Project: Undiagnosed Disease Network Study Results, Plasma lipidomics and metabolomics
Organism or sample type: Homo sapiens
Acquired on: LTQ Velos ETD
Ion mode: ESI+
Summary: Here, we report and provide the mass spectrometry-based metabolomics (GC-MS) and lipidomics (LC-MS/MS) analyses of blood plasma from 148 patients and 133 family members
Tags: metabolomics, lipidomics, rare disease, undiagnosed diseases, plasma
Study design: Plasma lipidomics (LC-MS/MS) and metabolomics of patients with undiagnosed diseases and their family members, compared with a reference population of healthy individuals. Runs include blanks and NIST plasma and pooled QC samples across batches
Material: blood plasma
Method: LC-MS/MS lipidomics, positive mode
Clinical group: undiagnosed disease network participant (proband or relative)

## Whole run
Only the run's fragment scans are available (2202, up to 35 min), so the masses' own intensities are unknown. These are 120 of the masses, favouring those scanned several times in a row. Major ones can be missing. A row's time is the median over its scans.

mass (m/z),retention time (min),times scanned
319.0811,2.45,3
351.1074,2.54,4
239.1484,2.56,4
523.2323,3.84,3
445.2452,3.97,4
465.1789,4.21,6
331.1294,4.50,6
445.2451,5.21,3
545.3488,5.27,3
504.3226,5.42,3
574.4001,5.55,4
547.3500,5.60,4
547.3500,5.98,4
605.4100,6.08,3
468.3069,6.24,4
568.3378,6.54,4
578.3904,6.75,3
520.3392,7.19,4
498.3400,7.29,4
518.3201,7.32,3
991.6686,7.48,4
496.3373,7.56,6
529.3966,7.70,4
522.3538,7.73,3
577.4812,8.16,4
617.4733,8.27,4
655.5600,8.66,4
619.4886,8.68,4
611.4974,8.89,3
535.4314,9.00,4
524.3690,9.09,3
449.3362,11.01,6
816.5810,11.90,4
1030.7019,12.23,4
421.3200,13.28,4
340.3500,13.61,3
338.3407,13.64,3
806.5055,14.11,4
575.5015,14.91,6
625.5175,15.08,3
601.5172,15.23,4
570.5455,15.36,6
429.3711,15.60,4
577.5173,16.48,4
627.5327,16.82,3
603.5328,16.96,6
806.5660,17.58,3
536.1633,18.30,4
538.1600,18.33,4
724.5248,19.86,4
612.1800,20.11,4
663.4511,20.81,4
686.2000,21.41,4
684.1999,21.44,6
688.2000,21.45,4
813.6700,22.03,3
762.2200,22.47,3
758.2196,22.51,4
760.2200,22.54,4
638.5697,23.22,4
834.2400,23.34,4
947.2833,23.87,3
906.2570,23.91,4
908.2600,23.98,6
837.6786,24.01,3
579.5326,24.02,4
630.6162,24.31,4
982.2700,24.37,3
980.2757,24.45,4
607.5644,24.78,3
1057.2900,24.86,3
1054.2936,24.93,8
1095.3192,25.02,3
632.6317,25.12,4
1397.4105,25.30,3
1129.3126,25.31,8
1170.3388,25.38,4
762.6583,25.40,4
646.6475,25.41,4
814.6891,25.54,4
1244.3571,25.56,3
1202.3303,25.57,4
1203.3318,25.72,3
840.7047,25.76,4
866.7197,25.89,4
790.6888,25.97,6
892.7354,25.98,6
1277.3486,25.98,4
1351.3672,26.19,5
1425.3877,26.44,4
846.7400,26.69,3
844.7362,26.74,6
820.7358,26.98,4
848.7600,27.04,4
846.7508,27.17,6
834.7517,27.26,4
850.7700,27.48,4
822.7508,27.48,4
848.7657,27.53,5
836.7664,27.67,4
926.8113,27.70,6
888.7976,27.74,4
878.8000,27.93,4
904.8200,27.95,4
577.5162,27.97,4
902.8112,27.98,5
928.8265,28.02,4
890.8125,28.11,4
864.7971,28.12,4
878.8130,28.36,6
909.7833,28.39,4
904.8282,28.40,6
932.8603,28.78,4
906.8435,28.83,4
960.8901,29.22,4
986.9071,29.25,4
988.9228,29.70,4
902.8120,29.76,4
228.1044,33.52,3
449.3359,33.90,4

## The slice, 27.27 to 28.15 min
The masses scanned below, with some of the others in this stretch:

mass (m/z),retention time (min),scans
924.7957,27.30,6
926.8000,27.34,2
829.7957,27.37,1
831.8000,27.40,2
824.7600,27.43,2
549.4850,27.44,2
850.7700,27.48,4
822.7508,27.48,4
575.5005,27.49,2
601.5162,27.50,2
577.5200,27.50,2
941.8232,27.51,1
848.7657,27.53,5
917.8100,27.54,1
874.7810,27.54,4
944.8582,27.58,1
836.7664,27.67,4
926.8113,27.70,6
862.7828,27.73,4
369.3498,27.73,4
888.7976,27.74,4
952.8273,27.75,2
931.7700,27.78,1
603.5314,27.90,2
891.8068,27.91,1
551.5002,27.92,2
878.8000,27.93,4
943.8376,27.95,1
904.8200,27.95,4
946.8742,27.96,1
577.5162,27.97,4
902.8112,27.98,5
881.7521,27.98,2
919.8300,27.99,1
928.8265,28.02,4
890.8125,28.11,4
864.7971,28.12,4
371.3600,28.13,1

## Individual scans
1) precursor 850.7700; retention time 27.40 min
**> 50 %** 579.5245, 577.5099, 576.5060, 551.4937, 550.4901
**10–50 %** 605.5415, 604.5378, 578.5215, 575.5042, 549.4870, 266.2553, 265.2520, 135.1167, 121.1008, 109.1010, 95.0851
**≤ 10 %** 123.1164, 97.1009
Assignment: Ion formula C53H102NO6+; adduct and structure open. What was isolated is the M+2 isotope of that ion.

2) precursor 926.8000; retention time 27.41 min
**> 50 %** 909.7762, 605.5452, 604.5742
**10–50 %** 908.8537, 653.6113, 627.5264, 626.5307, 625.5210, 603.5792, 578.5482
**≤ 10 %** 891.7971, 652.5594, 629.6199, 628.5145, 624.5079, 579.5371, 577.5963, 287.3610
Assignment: Best ion formula, uncertain: C59H106NO6+. What was isolated is the M+2 isotope of that ion.

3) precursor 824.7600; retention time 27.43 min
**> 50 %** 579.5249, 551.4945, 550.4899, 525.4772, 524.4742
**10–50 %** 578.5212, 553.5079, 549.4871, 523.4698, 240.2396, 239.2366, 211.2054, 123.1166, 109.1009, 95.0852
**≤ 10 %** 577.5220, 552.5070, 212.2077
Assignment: Small ions: 123.1166 C9H15+, 109.1009 C8H13+, 95.0852 C7H11+.

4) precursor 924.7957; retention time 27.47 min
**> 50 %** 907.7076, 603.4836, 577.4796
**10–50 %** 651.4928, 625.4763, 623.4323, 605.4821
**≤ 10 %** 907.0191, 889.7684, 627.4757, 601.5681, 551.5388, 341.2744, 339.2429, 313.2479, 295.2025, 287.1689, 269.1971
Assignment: Best ion formula, uncertain: C59H106NO6+. Confidence 0.85. Class: Glycerolipids.
Assigned peaks: 603.4836 C37H65NO5+• | 577.4796 C36H65O5+

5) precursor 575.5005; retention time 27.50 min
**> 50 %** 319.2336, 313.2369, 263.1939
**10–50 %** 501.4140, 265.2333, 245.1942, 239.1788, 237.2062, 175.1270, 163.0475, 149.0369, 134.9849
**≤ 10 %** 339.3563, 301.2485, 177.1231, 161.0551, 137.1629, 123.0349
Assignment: Ion formula C37H67O4+; adduct and structure open. This scan alone may not settle the call. Some main peaks are unassigned, so the spectrum may be mixed.

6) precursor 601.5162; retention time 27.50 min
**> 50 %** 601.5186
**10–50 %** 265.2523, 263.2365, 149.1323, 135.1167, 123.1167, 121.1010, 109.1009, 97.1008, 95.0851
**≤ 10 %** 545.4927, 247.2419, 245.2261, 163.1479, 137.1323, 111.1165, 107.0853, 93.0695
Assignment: Best ion formula, uncertain: C39H69O4+. Confidence 0.85.
Assigned peaks: 601.5186 C39H69O4+ (precursor) | 545.4927 C36H65O3+ | 265.2523 C18H33O+ | 263.2365 C18H31O+ | 247.2419 C18H31+ | 245.2261 C18H29+ | 163.1479 C12H19+ | 149.1323 C11H17+ | 137.1323 C10H17+ | 135.1167 C10H15+ | 123.1167 C9H15+ | 121.1010 C9H13+ | 111.1165 C8H15+ | 109.1009 C8H13+ | 107.0853 C8H11+ | 97.1008 C7H13+ | 95.0851 C7H11+ | 93.0695 C7H9+

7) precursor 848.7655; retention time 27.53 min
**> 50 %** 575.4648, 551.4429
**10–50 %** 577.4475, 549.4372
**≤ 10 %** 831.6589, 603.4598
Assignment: Best ion formula, uncertain: C53H102NO6+. This scan alone may not settle the call. Some main peaks are unassigned, so the spectrum may be mixed.

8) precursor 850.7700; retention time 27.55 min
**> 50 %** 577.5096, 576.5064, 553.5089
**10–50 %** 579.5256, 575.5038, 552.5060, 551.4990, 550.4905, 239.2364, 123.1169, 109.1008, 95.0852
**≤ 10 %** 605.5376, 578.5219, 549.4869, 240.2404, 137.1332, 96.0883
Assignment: Best ion formula, uncertain: C53H102NO6+. What was isolated is the M+2 isotope of that ion.

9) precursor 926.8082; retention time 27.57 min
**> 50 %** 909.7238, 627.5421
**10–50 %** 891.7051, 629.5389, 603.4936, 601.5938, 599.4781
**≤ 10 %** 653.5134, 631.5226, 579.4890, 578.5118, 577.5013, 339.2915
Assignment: Best ion formula, uncertain: C59H106NO6+. What was isolated is the M+2 isotope of that ion.

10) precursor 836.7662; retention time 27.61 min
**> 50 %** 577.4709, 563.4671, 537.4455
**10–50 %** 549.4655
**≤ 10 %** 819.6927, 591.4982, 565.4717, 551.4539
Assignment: Ion formula C52H102NO6+; adduct and structure open. This scan alone may not settle the call. Some main peaks are unassigned, so the spectrum may be mixed.

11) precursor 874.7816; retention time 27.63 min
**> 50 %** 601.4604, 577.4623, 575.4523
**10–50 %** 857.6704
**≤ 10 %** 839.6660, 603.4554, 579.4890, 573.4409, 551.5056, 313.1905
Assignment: Ion formula C55H104NO6+; adduct and structure open. This scan alone may not settle the call. Some main peaks are unassigned, so the spectrum may be mixed.

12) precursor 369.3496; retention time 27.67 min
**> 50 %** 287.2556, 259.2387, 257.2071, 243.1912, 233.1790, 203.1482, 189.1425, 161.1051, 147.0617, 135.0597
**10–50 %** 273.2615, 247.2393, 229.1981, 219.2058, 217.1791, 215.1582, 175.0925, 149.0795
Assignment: Best ion formula, uncertain: C27H45+. This scan alone may not settle the call. Some main peaks are unassigned, so the spectrum may be mixed.

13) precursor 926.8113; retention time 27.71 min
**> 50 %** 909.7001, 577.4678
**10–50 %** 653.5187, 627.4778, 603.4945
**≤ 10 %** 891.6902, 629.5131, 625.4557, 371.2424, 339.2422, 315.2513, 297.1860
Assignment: Best ion formula, uncertain: C59H108NO6+. Some main peaks are unassigned, so the spectrum may be mixed.

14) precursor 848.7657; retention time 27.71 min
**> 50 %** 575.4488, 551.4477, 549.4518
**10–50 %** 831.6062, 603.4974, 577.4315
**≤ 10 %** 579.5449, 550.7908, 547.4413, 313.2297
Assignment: Ion formula C53H102NO6+; adduct and structure open. This scan alone may not settle the call. Some main peaks are unassigned, so the spectrum may be mixed.

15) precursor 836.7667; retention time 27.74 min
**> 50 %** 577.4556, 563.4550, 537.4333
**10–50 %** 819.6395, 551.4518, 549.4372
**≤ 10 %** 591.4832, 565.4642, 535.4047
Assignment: Ion formula C52H102NO6+; adduct and structure open. This scan alone may not settle the call. Some main peaks are unassigned, so the spectrum may be mixed.

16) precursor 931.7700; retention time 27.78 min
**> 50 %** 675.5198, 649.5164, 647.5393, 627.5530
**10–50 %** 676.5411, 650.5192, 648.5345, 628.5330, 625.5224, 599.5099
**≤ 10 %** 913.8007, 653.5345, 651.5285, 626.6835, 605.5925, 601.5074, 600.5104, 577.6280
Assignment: Best ion formula, uncertain: C59H104NaO6+.
Assigned peaks: 676.5411 C43H73NaO4+• | 648.5345 C40H72O6+• | 627.5530 C38H75O6+

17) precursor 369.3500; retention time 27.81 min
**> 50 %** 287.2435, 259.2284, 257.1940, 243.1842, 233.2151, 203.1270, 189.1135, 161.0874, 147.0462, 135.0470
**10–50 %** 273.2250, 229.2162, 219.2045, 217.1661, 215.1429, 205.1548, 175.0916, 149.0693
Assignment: Ion formula C27H45+; adduct and structure open. This scan alone may not settle the call. Some main peaks are unassigned, so the spectrum may be mixed.

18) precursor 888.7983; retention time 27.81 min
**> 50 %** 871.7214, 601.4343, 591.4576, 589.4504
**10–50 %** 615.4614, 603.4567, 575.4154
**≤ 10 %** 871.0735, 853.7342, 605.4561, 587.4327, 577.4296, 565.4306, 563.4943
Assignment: Ion formula C56H106NO6+; adduct and structure open. This scan alone may not settle the call. Some main peaks are unassigned, so the spectrum may be mixed.

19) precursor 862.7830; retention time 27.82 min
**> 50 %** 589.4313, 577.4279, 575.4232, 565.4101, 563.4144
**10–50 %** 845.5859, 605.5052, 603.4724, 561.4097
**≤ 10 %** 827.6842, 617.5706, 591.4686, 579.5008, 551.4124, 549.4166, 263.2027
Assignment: Best ion formula, uncertain: C54H104NO6+. This scan alone may not settle the call. Some main peaks are unassigned, so the spectrum may be mixed.

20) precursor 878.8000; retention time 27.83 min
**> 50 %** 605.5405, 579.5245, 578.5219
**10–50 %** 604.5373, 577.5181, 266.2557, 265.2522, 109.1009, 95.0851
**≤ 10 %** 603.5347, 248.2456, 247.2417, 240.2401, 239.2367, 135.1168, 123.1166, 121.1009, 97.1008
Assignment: Small ions: 135.1168 C10H15+, 123.1166 C9H15+, 121.1009 C9H13+, 109.1009 C8H13+, 97.1008 C7H13+, 95.0851 C7H11+.

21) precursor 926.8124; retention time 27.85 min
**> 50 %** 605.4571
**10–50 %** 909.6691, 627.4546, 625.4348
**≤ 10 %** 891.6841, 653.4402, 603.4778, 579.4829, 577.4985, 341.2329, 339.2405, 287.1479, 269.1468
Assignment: Best ion formula, uncertain: C59H108NO6+. Some main peaks are unassigned, so the spectrum may be mixed.

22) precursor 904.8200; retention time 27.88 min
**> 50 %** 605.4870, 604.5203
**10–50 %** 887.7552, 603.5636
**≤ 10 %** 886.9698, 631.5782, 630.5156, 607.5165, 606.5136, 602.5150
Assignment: Best ion formula, uncertain: C57H108NO6+. What was isolated is the M+2 isotope of that ion.

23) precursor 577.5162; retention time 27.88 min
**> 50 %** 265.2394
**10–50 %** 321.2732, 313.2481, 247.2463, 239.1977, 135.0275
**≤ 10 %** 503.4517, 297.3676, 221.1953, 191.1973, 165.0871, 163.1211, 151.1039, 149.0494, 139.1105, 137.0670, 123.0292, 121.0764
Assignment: Best ion formula, uncertain: C37H69O4+. Some main peaks are unassigned, so the spectrum may be mixed.

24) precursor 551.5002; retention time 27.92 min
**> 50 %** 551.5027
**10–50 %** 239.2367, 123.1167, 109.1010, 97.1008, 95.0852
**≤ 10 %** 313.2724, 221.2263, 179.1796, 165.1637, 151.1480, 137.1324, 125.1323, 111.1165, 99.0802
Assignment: Ion formula C35H67O4+; adduct and structure open. Confidence 1.00. Class: Glycerolipids.
Assigned peaks: 551.5027 C35H67O4+ (precursor) | 239.2367 C16H31O+ | 221.2263 C16H29+ | 165.1637 C12H21+ | 151.1480 C11H19+ | 137.1324 C10H17+ | 125.1323 C9H17+ | 123.1167 C9H15+ | 111.1165 C8H15+ | 109.1010 C8H13+ | 97.1008 C7H13+ | 95.0852 C7H11+

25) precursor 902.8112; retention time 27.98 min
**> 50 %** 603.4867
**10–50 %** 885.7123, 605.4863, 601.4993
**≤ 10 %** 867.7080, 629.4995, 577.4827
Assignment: Best ion formula, uncertain: C57H108NO6+. Some main peaks are unassigned, so the spectrum may be mixed.

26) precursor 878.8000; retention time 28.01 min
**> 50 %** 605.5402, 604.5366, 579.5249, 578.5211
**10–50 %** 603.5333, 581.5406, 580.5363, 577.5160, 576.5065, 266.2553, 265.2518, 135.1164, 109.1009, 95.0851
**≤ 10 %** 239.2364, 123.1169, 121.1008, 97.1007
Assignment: Best ion formula, uncertain: C55H106NO6+. What was isolated is the M+2 isotope of that ion.

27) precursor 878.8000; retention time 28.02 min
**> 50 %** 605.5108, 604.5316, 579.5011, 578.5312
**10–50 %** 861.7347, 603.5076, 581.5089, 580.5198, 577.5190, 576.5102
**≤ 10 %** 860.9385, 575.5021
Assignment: Best ion formula, uncertain: C55H106NO6+. What was isolated is the M+2 isotope of that ion.

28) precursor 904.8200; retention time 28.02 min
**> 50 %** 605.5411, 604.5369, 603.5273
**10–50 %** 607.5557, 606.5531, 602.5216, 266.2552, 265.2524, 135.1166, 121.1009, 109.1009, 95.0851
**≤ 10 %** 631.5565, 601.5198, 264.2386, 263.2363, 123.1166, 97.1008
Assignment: Best ion formula, uncertain: C57H108NO6+. What was isolated is the M+2 isotope of that ion.

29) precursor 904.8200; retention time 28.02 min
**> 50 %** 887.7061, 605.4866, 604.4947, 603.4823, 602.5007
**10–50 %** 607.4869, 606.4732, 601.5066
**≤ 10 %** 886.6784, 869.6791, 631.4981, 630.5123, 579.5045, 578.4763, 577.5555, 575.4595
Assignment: Best ion formula, uncertain: C57H108NO6+. What was isolated is the M+2 isotope of that ion.

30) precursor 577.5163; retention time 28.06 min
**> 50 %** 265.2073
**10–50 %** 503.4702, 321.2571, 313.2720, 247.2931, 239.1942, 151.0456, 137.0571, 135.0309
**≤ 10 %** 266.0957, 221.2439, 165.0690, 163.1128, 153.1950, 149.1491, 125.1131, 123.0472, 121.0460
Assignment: Best ion formula, uncertain: C37H69O4+. Some main peaks are unassigned, so the spectrum may be mixed.

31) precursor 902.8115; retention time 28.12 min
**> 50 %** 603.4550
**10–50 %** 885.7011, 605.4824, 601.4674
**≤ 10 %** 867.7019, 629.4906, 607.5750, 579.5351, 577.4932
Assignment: Best ion formula, uncertain: C57H108NO6+. Some main peaks are unassigned, so the spectrum may be mixed.

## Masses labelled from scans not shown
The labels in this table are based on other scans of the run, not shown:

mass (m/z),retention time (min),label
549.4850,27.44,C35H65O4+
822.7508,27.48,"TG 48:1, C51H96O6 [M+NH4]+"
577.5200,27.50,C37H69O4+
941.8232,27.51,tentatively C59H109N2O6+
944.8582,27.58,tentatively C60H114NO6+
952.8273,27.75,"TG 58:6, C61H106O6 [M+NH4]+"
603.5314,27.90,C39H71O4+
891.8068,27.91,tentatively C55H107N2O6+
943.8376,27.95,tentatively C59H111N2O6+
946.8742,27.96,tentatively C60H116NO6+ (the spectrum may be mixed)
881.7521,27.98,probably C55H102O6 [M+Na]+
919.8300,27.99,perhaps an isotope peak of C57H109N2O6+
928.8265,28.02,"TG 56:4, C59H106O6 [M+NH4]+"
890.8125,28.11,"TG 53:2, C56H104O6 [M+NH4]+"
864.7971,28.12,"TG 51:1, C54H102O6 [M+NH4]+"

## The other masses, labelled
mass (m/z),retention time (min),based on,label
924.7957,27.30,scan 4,tentatively C59H106NO6+
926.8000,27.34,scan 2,perhaps an isotope peak of C59H106NO6+
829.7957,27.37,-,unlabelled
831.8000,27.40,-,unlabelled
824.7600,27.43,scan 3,unlabelled
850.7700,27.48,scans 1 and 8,perhaps an isotope peak of C53H102NO6+
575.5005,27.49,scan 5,probably C37H67O4+ (the spectrum may be mixed)
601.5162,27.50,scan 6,tentatively C39H69O4+
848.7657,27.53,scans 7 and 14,tentatively C53H102NO6+ (the spectrum may be mixed)
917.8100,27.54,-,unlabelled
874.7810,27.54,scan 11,probably C55H104NO6+ (the spectrum may be mixed)
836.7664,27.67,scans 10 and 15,probably C52H102NO6+ (the spectrum may be mixed)
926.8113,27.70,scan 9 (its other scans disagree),perhaps an isotope peak of C59H106NO6+
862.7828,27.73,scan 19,tentatively C54H104NO6+ (the spectrum may be mixed)
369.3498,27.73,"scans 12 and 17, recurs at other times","tentatively C27H45+ (the spectrum may be mixed) (perhaps background, or a peak's tail)"
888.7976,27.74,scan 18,probably C56H106NO6+ (the spectrum may be mixed)
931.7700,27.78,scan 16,tentatively C59H104NaO6+
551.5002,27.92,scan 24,C35H67O4+
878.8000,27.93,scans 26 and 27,perhaps an isotope peak of C55H106NO6+
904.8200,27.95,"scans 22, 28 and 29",perhaps an isotope peak of C57H108NO6+
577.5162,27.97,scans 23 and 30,tentatively C37H69O4+ (the spectrum may be mixed)
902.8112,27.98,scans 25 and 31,tentatively C57H108NO6+ (the spectrum may be mixed)
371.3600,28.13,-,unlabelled